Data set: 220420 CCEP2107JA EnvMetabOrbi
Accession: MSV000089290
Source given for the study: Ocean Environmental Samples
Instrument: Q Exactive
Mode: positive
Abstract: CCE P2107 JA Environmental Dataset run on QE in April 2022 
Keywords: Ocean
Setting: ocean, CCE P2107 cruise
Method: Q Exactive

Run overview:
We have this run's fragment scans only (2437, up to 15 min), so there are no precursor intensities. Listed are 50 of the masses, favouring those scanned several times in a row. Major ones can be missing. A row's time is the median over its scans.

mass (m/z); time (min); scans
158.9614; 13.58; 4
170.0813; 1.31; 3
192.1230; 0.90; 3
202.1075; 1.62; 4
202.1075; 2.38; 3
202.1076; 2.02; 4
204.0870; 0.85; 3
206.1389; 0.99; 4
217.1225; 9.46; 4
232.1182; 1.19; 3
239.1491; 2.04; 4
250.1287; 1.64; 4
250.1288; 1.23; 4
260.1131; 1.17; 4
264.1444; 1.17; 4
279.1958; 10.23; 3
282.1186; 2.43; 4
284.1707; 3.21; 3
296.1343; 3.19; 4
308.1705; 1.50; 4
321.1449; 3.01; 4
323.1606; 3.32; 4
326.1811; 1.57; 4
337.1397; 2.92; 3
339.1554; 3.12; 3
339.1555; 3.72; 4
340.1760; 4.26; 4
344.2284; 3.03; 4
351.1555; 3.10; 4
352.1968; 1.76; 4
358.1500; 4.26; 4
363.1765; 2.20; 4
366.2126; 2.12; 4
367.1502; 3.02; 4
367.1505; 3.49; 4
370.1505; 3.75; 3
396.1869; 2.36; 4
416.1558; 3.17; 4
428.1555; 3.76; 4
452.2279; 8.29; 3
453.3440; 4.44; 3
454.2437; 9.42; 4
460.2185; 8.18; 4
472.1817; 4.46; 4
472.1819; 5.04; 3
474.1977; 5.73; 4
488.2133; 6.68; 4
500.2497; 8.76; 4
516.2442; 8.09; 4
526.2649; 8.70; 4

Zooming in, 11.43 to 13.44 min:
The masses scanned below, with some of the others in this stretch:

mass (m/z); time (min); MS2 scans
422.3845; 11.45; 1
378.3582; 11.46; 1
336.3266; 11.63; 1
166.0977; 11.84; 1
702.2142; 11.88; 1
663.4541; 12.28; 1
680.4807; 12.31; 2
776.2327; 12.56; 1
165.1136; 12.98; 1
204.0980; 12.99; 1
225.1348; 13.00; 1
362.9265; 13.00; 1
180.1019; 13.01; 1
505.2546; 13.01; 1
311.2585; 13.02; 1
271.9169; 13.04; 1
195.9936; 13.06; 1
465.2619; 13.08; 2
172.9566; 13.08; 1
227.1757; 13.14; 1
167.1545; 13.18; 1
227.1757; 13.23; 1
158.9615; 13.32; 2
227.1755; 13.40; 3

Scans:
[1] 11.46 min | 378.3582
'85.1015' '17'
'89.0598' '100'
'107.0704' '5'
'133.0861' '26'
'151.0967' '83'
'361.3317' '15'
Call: Likely formula C21H44O4 ([M+NH4]+, ion C21H48NO4+). Estimated probability 0.99. Class: Organooxygen compounds.
Possible structures for C21H44O4 [M+NH4]+ (probability):
  2-[2-(2-pentadecoxyethoxy)ethoxy]ethanol, CCCCCCCCCCCCCCCOCCOCCOCCO: 62%
  other: 38%
Fragment ions:
  m/z 85.1015 C6H13+
  m/z 107.0704 C4H11O3+
  m/z 151.0967 C6H15O4+
  m/z 361.3317 C21H45O4+

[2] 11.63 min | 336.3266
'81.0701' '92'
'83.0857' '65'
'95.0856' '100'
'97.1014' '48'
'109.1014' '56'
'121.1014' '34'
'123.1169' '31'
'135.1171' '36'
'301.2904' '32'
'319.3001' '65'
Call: Likely formula C22H41NO ([M+H]+, ion C22H42NO+). Estimated probability 0.95.
Fragment ions:
  m/z 81.0701 C6H9+
  m/z 83.0857 C6H11+
  m/z 95.0856 C7H11+
  m/z 97.1014 C7H13+
  m/z 109.1014 C8H13+
  m/z 121.1014 C9H13+
  m/z 123.1169 C9H15+
  m/z 135.1171 C10H15+
  m/z 319.3001 C22H39O+

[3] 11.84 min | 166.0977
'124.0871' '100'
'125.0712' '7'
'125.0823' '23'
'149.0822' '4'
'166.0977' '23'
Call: Likely formula C8H11N3O ([M+H]+, ion C8H12N3O+). Estimated probability 1.00.
Possible structures for C8H11N3O [M+H]+ (probability):
  N-(2,5-dimethylpyrimidin-4-yl)acetamide, CC(=O)Nc1nc(C)ncc1C (in silico): 8%
  N-(2,6-dimethylpyrimidin-4-yl)acetamide, CC(=O)Nc1cc(C)nc(C)n1 (in silico): 6%
  N-(4,6-dimethylpyrimidin-2-yl)acetamide, CC(=O)Nc1nc(C)cc(C)n1: 6%
  other: 80%
Fragment ions:
  m/z 124.0871 C6H10N3+
  m/z 125.0712 C6H9N2O+
  m/z 166.0977 C8H12N3O+ (precursor)

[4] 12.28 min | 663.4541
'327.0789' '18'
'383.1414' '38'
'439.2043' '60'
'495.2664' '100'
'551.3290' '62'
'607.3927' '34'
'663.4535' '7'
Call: Neutral formula C42H63O4P ([M+H]+); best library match Tris(2,4-di-tert-butylphenyl)phosphate, SMILES CC(C)(C)c1ccc(OP(=O)(Oc2ccc(C(C)(C)C)cc2C(C)(C)C)Oc2ccc(C(C)(C)C)cc2C(C)(C)C)c(C(C)(C)C)c1.
Fragment ions:
  m/z 383.1414 C22H24O4P+
  m/z 439.2043 C26H32O4P+
  m/z 495.2664 C30H40O4P+
  m/z 551.3290 C34H48O4P+
  m/z 607.3927 C38H56O4P+
  m/z 663.4535 C42H64O4P+ (precursor)

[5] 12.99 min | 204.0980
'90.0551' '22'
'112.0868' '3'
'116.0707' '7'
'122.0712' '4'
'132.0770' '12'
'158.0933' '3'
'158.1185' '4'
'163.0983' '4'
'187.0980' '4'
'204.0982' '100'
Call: Likely formula C7H13N3O4 ([M+H]+, ion C7H14N3O4+). Estimated probability 0.95.
Fragment ions:
  m/z 90.0551 C3H8NO2+
  m/z 112.0868 C5H10N3+
  m/z 116.0707 C5H10NO2+
  m/z 122.0712 C6H8N3+
  m/z 132.0770 C4H10N3O2+
  m/z 158.0933 C6H12N3O2+
  m/z 204.0982 C7H14N3O4+ (precursor)

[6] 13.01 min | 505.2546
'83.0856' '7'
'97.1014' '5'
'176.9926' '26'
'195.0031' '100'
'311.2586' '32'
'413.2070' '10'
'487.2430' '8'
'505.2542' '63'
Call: Lipid LPG 16:1 (C22H43O9P, [M+Na]+); chains and positions are not fixed. Estimated probability 0.99.
Fragment ions:
  m/z 83.0856 C6H11+
  m/z 97.1014 C7H13+
  m/z 176.9926 C3H7NaO5P+
  m/z 195.0031 C3H9NaO6P+
  m/z 311.2586 C19H35O3+
  m/z 413.2070 C19H35NaO6P+
  m/z 487.2430 C22H41NaO8P+
  m/z 505.2542 C22H43NaO9P+ (precursor)

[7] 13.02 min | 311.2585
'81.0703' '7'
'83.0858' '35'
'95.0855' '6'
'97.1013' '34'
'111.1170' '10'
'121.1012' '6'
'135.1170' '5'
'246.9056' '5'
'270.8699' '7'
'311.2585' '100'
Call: Ion formula C19H35O3+; adduct and structure open. Estimated probability 1.00. Class: Glycerolipids.
Fragment ions:
  m/z 81.0703 C6H9+
  m/z 83.0858 C6H11+
  m/z 95.0855 C7H11+
  m/z 97.1013 C7H13+
  m/z 111.1170 C8H15+
  m/z 121.1012 C9H13+
  m/z 135.1170 C10H15+
  m/z 311.2585 C19H35O3+ (precursor)

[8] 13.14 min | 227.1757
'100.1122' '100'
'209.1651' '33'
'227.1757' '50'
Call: Ion formula C12H23N2O2+; adduct and structure open. Estimated probability 1.00.
Fragment ions:
  m/z 100.1122 C6H14N+
  m/z 209.1651 C12H21N2O+
  m/z 227.1757 C12H23N2O2+ (precursor)

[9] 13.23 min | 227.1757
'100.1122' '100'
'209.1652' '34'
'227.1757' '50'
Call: Ion formula C12H23N2O2+; adduct and structure open. Estimated probability 1.00.
Fragment ions:
  m/z 100.1122 C6H14N+
  m/z 209.1652 C12H21N2O+
  m/z 227.1757 C12H23N2O2+ (precursor)

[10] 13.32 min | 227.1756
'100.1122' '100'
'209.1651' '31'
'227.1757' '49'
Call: Ion formula C12H23N2O2+; adduct and structure open. Estimated probability 1.00.
Fragment ions:
  m/z 100.1122 C6H14N+
  m/z 209.1651 C12H21N2O+
  m/z 227.1757 C12H23N2O2+ (precursor)

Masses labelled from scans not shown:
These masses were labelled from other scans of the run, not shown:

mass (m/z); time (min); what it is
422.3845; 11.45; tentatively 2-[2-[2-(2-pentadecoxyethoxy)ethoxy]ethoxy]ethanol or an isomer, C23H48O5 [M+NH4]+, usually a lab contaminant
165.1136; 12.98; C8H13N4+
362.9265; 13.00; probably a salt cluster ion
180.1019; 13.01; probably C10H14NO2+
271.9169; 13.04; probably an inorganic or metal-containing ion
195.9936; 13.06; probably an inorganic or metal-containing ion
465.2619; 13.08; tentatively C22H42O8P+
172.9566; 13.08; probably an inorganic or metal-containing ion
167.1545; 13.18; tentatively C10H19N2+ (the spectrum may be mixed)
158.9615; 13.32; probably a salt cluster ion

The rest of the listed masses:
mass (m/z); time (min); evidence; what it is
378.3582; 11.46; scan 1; probably C21H44O4 [M+NH4]+
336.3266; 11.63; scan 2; probably C22H41NO [M+H]+
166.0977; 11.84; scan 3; probably C8H11N3O [M+H]+
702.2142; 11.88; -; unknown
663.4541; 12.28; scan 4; putatively Tris(2,4-di-tert-butylphenyl)phosphate, C42H63O4P [M+H]+, usually a lab contaminant
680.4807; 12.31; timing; probably [M+NH4]+ of the molecule that gives 663.4541 (putatively Tris(2,4-di-tert-butylphenyl)phosphate), usually a lab contaminant
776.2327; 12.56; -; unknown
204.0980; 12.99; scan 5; probably C7H13N3O4 [M+H]+
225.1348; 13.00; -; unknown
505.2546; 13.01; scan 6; LPG 16:1, C22H43O9P [M+Na]+
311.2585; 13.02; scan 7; C19H35O3+
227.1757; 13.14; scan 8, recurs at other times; C12H23N2O2+ (perhaps background, or a peak's tail)
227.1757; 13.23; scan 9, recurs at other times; C12H23N2O2+ (perhaps background, or a peak's tail)
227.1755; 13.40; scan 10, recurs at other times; C12H23N2O2+ (perhaps background, or a peak's tail)

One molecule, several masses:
- At 12.28 min, 2 masses probably come from one molecule, putatively Tris(2,4-di-tert-butylphenyl)phosphate (C42H63O4P), usually a lab contaminant: 663.4541 [M+H]+ and 680.4807 [M+NH4]+.